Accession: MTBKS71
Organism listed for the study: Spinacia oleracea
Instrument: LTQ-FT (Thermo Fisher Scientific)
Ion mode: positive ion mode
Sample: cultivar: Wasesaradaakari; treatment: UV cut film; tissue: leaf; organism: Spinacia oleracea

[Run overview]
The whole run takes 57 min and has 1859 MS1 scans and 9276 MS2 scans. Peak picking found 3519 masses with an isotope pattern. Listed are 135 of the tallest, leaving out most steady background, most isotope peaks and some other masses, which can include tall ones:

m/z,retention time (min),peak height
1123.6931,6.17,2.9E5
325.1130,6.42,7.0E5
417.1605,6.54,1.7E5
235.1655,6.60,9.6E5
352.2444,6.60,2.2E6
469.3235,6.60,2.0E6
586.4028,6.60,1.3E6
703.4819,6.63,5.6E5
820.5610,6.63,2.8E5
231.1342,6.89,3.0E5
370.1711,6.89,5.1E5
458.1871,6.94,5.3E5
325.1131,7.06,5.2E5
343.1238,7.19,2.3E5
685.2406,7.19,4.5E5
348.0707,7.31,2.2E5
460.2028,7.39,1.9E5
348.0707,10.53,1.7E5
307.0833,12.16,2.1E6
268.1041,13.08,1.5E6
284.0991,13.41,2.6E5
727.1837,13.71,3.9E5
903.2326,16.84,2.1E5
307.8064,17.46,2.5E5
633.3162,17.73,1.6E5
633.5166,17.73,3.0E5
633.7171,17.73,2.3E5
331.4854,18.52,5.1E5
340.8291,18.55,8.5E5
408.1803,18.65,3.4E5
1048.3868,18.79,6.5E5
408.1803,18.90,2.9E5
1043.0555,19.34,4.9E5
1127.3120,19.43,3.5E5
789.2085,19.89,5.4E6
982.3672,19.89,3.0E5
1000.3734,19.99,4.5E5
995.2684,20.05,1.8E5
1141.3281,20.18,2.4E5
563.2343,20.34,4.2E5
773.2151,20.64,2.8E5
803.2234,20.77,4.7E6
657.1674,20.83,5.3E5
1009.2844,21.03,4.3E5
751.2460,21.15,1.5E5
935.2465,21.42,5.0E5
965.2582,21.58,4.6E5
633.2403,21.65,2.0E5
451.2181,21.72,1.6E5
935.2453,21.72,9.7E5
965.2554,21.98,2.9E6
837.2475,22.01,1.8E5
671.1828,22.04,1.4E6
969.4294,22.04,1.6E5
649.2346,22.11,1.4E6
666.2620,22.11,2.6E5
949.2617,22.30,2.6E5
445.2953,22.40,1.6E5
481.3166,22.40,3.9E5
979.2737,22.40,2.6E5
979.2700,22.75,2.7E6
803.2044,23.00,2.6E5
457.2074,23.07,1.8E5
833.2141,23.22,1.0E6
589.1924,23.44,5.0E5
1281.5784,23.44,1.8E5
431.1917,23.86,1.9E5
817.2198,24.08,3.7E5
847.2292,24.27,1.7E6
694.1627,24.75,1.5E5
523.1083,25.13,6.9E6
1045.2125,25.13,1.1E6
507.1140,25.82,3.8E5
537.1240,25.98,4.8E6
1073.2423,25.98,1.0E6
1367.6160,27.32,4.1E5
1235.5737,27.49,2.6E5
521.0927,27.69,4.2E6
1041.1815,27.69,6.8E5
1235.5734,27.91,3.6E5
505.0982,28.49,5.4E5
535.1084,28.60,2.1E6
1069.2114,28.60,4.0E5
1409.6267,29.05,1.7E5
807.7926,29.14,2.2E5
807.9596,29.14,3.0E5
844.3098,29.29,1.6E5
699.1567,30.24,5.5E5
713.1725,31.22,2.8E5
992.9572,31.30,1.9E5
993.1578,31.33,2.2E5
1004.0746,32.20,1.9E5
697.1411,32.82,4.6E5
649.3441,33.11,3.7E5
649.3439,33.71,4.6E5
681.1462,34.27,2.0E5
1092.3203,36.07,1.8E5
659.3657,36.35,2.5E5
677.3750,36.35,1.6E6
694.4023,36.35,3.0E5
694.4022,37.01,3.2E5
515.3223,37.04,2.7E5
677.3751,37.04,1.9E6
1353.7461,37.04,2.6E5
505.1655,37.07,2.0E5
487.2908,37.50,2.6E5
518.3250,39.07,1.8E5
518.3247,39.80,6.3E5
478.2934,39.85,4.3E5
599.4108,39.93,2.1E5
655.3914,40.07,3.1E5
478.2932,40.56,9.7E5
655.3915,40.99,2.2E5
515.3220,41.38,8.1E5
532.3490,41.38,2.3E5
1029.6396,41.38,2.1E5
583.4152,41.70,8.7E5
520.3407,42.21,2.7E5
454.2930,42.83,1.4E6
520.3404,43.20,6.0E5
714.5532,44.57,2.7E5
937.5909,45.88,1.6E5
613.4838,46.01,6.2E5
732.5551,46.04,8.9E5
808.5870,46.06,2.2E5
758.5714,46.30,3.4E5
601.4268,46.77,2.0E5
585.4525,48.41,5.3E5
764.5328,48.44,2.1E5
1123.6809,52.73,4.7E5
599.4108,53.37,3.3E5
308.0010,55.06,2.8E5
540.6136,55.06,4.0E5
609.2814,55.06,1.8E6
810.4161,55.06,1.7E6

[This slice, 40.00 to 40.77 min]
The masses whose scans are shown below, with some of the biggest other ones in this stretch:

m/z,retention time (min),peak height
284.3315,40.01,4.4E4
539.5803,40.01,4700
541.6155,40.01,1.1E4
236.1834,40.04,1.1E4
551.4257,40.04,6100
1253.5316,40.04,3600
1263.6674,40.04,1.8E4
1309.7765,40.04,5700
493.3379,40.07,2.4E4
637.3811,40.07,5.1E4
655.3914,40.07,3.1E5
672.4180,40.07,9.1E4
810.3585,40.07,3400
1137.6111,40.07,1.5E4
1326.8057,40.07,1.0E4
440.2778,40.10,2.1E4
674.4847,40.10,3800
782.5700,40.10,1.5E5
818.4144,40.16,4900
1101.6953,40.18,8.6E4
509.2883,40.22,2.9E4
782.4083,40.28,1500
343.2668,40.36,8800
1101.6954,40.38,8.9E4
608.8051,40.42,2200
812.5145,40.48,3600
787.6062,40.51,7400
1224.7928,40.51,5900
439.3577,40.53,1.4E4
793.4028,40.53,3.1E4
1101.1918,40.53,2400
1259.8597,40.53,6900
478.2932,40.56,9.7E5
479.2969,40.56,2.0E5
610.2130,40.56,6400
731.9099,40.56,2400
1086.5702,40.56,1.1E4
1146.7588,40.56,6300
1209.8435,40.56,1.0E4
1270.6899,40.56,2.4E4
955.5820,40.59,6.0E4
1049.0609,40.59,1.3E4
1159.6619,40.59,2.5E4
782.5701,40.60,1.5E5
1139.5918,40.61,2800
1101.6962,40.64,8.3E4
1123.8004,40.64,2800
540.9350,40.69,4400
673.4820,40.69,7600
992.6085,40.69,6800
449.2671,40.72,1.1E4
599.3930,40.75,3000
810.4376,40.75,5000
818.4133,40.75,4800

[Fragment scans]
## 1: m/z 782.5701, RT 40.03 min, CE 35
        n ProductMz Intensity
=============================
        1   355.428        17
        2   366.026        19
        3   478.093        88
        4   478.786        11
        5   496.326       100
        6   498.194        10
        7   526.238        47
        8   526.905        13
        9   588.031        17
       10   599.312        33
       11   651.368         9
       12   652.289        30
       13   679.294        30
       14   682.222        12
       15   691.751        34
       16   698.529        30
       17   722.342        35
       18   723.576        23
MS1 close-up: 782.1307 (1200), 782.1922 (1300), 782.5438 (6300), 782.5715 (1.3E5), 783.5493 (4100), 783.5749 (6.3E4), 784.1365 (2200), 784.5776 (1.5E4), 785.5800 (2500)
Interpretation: Best ion formula, uncertain: C44H81NO8P+. Much of the strong signal is not assigned to this ion.

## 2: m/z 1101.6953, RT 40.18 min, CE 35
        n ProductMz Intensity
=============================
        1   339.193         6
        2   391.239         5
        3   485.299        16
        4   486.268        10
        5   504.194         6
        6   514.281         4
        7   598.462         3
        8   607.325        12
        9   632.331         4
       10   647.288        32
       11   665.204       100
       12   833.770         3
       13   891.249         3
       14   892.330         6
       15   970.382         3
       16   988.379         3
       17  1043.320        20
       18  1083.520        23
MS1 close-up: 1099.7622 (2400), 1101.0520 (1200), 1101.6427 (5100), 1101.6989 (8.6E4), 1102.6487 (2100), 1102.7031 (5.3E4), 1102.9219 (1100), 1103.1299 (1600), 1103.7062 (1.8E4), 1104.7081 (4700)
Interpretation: [M+H]+ of C60H92N8O11; a weak lead is Aureobasidin A, CCC(C)C1NC(=O)C2CCCN2C(=O)C(Cc2ccccc2)N(C)C(=O)C(Cc2ccccc2)NC(=O)C(C(C)C)N(C)C(=O)C(C(C)CC)OC(=O)C(C(C)(C)O)N(C)C(=O)C(CC(C)C)NC(=O)C(C(C)C)N(C)C1=O or something close to it. A better scan would help confirm this. Confidence 0.52.

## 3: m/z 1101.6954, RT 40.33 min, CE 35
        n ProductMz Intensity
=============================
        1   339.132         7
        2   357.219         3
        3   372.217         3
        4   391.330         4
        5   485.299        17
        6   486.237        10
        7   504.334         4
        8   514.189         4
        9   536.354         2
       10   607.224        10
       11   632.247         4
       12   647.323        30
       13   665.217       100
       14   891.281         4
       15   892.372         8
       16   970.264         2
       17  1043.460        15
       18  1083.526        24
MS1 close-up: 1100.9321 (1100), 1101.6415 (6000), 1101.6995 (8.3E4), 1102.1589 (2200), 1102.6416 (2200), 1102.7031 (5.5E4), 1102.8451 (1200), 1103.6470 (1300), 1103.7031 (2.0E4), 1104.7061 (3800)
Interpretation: [M+H]+ of C60H92N8O11; a weak lead is Aureobasidin A, CCC(C)C1NC(=O)C2CCCN2C(=O)C(Cc2ccccc2)N(C)C(=O)C(Cc2ccccc2)NC(=O)C(C(C)C)N(C)C(=O)C(C(C)CC)OC(=O)C(C(C)(C)O)N(C)C(=O)C(CC(C)C)NC(=O)C(C(C)C)N(C)C1=O or something close to it. A better scan would help confirm this. Confidence 0.52.
Assigned peaks:
- m/z 665.217 C31H33N6O11+

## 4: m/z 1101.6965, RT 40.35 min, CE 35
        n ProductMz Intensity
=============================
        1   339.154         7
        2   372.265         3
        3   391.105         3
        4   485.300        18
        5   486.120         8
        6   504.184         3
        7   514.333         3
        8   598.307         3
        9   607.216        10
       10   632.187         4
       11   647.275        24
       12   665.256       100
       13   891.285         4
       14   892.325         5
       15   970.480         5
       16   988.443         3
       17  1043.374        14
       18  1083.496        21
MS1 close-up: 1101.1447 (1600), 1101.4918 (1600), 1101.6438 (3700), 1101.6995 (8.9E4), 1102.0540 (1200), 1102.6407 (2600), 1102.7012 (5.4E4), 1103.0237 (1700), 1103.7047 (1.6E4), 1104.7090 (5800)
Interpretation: [M+H]+ of C60H92N8O11; a weak lead is Aureobasidin A, CCC(C)C1NC(=O)C2CCCN2C(=O)C(Cc2ccccc2)N(C)C(=O)C(Cc2ccccc2)NC(=O)C(C(C)C)N(C)C(=O)C(C(C)CC)OC(=O)C(C(C)(C)O)N(C)C(=O)C(CC(C)C)NC(=O)C(C(C)C)N(C)C1=O or something close to it. Confidence 0.56.
Assigned peaks:
- m/z 665.256 C32H37N6O10+

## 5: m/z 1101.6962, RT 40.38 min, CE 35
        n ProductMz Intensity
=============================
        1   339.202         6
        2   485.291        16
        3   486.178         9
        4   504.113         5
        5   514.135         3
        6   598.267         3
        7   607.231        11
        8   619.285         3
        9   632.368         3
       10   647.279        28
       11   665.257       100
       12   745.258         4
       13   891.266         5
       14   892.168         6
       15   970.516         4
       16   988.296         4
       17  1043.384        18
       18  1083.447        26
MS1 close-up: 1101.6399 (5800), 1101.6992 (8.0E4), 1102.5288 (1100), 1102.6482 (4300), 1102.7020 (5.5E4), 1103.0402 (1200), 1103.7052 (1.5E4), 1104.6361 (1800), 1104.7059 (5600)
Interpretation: [M+H]+ of C60H92N8O11; a weak lead is Aureobasidin A, CCC(C)C1NC(=O)C2CCCN2C(=O)C(Cc2ccccc2)N(C)C(=O)C(Cc2ccccc2)NC(=O)C(C(C)C)N(C)C(=O)C(C(C)CC)OC(=O)C(C(C)(C)O)N(C)C(=O)C(CC(C)C)NC(=O)C(C(C)C)N(C)C1=O or something close to it. A better scan would help confirm this. Confidence 0.52.
Assigned peaks:
- m/z 665.257 C32H37N6O10+

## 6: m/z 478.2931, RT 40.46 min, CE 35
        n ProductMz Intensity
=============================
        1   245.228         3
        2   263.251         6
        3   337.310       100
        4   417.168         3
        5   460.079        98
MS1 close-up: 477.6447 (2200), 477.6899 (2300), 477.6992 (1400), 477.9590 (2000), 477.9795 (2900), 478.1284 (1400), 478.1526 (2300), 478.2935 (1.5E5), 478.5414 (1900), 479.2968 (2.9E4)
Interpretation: Best ion formula, uncertain: C23H45NO7P+. A better scan would help confirm this. Confidence 0.70.
Assigned peaks:
- m/z 337.310 C22H41O2+ (loss of CH4NO5P)

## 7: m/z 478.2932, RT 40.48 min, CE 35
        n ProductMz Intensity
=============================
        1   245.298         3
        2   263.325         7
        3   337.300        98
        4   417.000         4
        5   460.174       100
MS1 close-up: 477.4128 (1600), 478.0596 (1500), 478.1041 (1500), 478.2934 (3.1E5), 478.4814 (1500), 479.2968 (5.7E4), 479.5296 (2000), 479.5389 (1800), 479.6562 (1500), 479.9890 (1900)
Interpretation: Best ion formula, uncertain: C23H45NO7P+. A better scan would help confirm this. Much of the strong signal is not assigned to this ion.

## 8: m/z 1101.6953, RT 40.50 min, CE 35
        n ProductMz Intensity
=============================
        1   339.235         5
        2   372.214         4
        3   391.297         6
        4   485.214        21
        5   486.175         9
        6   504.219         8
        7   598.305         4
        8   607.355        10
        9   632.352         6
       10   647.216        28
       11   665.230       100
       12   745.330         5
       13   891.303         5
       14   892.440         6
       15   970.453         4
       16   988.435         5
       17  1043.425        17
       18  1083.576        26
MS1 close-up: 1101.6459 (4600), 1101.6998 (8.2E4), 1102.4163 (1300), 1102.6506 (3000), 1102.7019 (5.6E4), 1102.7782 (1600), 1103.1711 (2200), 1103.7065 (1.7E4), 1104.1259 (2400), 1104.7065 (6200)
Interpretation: [M+H]+ of C60H92N8O11; a weak lead is Aureobasidin A, CCC(C)C1NC(=O)C2CCCN2C(=O)C(Cc2ccccc2)N(C)C(=O)C(Cc2ccccc2)NC(=O)C(C(C)C)N(C)C(=O)C(C(C)CC)OC(=O)C(C(C)(C)O)N(C)C(=O)C(CC(C)C)NC(=O)C(C(C)C)N(C)C1=O or something close to it. Confidence 0.56.
Assigned peaks:
- m/z 647.216 C30H31N8O9+
- m/z 665.230 C30H33N8O10+

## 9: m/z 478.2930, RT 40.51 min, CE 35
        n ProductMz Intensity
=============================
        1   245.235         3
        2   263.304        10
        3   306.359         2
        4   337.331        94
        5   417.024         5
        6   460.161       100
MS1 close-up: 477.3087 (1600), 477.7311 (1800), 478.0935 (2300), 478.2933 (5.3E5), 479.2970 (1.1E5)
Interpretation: Best ion formula, uncertain: C23H45NO7P+. A better scan would help confirm this. Much of the strong signal is not assigned to this ion.

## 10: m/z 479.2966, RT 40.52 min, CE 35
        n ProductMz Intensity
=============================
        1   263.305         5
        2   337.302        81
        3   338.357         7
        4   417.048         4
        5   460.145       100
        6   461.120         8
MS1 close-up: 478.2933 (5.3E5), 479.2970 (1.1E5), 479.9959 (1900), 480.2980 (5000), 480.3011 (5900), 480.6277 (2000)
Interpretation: Best ion formula, uncertain: C23H45NO7P+. What was isolated is the M+1 isotope of that ion.

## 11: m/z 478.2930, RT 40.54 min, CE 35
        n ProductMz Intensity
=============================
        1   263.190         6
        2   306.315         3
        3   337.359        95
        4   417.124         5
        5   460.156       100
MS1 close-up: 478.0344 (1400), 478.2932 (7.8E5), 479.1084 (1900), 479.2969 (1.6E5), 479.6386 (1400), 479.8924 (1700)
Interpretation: Best ion formula, uncertain: C23H45NO7P+. A better scan would help confirm this. Much of the strong signal is not assigned to this ion.

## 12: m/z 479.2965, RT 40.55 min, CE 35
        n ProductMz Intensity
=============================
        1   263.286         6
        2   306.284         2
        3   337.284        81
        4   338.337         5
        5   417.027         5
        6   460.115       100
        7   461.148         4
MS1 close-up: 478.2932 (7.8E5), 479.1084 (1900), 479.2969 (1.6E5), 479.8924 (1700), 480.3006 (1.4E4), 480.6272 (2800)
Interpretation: Best ion formula, uncertain: C23H45NO7P+. What was isolated is the M+1 isotope of that ion.

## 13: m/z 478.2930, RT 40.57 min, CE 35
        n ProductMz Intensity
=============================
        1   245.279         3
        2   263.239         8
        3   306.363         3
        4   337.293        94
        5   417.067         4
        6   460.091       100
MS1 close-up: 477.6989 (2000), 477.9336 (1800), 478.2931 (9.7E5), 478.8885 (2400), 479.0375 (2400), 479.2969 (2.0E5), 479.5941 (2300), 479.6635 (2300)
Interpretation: Best ion formula, uncertain: C23H45NO7P+. A better scan would help confirm this. Much of the strong signal is not assigned to this ion.

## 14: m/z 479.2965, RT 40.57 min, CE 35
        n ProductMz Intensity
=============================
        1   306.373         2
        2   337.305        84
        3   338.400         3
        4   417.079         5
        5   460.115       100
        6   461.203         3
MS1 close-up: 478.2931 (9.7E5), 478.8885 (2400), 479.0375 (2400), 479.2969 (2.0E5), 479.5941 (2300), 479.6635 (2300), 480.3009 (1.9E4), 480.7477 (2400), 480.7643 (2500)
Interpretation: Best ion formula, uncertain: C23H45NO7P+. What was isolated is the M+1 isotope of that ion.

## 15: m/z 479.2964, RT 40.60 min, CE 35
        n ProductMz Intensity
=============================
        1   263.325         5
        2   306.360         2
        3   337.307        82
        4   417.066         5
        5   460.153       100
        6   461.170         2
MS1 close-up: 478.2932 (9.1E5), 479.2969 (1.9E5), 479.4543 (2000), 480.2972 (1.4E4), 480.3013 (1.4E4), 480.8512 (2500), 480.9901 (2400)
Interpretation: Best ion formula, uncertain: C23H45NO7P+. What was isolated is the M+1 isotope of that ion.

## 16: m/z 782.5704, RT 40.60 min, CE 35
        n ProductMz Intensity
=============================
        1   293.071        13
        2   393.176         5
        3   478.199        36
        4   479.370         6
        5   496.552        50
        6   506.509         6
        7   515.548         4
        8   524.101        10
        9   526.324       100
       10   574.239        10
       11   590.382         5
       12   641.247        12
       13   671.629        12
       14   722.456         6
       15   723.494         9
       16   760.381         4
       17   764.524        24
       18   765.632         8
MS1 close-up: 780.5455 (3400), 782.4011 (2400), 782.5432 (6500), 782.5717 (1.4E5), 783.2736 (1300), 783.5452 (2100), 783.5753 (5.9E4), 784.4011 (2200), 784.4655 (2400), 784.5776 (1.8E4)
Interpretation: Best ion formula, uncertain: C44H81NO8P+. A better scan would help confirm this. Much of the strong signal is not assigned to this ion.

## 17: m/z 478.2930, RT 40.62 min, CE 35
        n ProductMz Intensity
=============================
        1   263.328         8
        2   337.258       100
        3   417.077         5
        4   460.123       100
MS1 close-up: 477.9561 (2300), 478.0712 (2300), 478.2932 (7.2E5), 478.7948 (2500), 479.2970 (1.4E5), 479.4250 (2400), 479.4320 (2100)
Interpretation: Best ion formula, uncertain: C23H45NO7P+. A better scan would help confirm this. Much of the strong signal is not assigned to this ion.

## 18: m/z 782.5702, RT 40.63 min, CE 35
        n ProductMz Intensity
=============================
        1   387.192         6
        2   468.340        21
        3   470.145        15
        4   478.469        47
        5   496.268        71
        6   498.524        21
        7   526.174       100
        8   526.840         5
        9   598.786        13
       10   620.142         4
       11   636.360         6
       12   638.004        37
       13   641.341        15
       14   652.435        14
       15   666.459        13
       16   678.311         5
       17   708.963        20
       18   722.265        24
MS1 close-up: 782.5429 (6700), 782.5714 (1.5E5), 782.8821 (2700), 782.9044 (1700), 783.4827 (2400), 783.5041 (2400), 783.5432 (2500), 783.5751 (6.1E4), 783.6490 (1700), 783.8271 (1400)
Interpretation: Best ion formula, uncertain: C44H81NO8P+. A better scan would help confirm this. Much of the strong signal is not assigned to this ion.

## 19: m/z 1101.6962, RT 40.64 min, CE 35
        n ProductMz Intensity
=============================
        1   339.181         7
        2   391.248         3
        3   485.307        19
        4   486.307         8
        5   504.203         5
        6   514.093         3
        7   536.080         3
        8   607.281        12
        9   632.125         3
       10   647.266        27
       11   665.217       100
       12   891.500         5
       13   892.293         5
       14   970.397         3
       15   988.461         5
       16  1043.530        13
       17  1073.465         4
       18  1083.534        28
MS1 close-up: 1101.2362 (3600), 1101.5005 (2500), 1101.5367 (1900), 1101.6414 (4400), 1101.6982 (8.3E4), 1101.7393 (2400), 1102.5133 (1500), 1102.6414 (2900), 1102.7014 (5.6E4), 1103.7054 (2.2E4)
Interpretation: [M+H]+ of C60H92N8O11; a weak lead is Aureobasidin A, CCC(C)C1NC(=O)C2CCCN2C(=O)C(Cc2ccccc2)N(C)C(=O)C(Cc2ccccc2)NC(=O)C(C(C)C)N(C)C(=O)C(C(C)CC)OC(=O)C(C(C)(C)O)N(C)C(=O)C(CC(C)C)NC(=O)C(C(C)C)N(C)C1=O or something close to it. Confidence 0.56.
Assigned peaks:
- m/z 665.217 C31H33N6O11+
- m/z 891.500 C46H67N8O10+

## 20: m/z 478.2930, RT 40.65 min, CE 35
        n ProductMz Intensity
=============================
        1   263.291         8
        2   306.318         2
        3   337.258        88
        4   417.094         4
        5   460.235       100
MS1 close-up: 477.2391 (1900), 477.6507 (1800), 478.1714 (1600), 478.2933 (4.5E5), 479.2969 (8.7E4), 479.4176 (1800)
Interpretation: Best ion formula, uncertain: C23H45NO7P+. Much of the strong signal is not assigned to this ion.

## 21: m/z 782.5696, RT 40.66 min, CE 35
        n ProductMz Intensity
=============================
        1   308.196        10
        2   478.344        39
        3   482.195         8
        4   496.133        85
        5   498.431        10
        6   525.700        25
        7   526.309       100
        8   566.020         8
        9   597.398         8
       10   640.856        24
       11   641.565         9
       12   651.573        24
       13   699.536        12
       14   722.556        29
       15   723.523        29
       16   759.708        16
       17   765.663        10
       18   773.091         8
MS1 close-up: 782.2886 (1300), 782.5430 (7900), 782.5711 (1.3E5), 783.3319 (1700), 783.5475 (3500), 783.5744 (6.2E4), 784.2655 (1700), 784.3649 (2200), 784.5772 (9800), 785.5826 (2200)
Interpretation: Best ion formula, uncertain: C44H81NO8P+. A better scan would help confirm this. Confidence 0.73.
Assigned peaks:
- m/z 308.196 C14H31NO4P+
- m/z 478.344 C28H49NO3P+
- m/z 498.431 C33H56NO2+
- m/z 699.536 C40H76O7P+ (loss of C4H5NO)

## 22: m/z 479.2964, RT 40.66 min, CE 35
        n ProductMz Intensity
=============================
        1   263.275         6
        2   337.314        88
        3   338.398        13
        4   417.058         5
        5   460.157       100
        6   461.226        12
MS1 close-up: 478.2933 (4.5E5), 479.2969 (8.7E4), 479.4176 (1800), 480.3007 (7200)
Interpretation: Best ion formula, uncertain: C23H45NO7P+. What was isolated is the M+1 isotope of that ion.

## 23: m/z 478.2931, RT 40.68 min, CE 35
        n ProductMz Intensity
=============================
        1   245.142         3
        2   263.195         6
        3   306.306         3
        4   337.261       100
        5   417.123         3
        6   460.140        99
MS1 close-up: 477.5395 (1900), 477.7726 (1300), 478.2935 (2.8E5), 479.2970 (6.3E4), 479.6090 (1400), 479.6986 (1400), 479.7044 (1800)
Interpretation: A weak lead: LPE 18:2, C23H44NO7P, [M+H]+. Confidence 0.54.

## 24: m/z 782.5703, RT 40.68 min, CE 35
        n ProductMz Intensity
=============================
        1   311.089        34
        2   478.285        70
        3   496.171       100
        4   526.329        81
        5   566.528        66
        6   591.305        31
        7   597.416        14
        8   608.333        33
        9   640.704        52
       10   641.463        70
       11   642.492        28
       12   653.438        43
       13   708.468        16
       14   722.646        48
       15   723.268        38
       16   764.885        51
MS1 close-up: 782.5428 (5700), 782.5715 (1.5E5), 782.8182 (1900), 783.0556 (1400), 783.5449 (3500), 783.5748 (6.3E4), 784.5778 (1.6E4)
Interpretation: Best ion formula, uncertain: C44H81NO8P+. A better scan would help confirm this. Much of the strong signal is not assigned to this ion.

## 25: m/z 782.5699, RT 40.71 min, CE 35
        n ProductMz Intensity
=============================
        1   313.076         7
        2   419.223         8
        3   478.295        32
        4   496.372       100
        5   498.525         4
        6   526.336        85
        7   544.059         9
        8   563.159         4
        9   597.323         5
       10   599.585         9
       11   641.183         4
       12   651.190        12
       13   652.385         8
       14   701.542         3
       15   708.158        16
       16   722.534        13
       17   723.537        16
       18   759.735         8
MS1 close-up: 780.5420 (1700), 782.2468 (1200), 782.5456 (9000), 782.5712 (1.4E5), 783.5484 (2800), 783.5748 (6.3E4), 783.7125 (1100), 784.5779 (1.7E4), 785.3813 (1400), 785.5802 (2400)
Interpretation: Best ion formula, uncertain: C44H81NO8P+. A better scan would help confirm this. Confidence 0.73.
Assigned peaks:
- m/z 478.295 C23H45NO7P+
- m/z 496.372 C25H55NO6P+
- m/z 723.537 C42H76O7P+ (loss of C2H5NO)

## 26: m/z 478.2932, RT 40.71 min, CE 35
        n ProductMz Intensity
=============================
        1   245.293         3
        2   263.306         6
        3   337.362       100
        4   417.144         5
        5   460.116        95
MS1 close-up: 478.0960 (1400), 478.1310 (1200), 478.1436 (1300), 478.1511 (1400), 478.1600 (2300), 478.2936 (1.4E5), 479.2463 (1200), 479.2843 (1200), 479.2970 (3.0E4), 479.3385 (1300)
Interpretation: Best ion formula, uncertain: C23H45NO7P+. A better scan would help confirm this. Much of the strong signal is not assigned to this ion.

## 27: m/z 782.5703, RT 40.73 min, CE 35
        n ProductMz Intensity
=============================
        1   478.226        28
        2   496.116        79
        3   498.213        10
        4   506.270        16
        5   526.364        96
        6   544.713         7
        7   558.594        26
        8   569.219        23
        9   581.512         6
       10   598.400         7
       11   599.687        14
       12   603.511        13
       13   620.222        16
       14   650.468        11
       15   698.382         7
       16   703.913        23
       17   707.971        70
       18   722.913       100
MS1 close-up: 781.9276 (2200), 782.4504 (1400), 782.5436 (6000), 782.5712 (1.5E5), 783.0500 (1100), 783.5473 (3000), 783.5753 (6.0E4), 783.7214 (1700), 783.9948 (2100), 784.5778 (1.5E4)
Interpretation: Best ion formula, uncertain: C44H81NO8P+. A better scan would help confirm this. Much of the strong signal is not assigned to this ion.

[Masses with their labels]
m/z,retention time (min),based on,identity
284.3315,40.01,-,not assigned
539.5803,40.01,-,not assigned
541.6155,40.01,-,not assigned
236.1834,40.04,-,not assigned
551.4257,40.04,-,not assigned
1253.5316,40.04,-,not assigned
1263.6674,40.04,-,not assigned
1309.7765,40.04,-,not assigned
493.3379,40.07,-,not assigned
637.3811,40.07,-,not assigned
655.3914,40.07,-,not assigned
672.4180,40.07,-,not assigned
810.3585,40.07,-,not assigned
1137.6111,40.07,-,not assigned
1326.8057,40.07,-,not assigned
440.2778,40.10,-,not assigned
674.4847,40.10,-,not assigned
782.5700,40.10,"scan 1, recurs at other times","tentatively C44H81NO8P+ (the spectrum may be mixed) (perhaps background, or a peak's tail)"
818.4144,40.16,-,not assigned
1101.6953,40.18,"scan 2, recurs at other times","tentatively Aureobasidin A or an isomer, C60H92N8O11 [M+H]+ (perhaps background, or a peak's tail)"
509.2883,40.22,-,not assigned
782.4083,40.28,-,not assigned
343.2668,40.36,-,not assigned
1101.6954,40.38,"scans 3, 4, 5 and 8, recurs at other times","tentatively Aureobasidin A or an isomer, C60H92N8O11 [M+H]+ (perhaps background, or a peak's tail)"
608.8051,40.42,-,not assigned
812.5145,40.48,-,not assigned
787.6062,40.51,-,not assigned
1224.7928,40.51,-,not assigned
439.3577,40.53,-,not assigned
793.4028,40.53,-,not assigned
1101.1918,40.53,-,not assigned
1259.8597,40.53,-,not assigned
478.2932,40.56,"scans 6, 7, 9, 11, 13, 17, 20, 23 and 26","tentatively LPE 18:2, C23H44NO7P [M+H]+"
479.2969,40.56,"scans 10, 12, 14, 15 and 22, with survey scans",probably an isotope peak of 478.2932
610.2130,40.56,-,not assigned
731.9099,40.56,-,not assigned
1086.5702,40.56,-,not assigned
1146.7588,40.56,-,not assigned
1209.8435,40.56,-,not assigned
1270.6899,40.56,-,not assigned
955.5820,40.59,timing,probably [2M+H]+ of the molecule that gives 478.2932 (tentatively LPE 18:2)
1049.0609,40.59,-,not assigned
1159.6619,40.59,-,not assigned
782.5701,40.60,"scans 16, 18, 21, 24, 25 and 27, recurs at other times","tentatively C44H81NO8P+ (the spectrum may be mixed) (perhaps background, or a peak's tail)"
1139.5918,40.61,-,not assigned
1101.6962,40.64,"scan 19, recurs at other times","tentatively Aureobasidin A or an isomer, C60H92N8O11 [M+H]+ (perhaps background, or a peak's tail)"
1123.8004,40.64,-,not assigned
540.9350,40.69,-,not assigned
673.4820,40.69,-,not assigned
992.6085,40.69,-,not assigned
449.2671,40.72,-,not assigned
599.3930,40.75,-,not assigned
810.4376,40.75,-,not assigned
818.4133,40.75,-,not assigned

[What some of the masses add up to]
- At 40.56 min, 2 masses probably come from one molecule, tentatively LPE 18:2 (C23H44NO7P): 478.2932 [M+H]+ and 955.5820 [2M+H]+.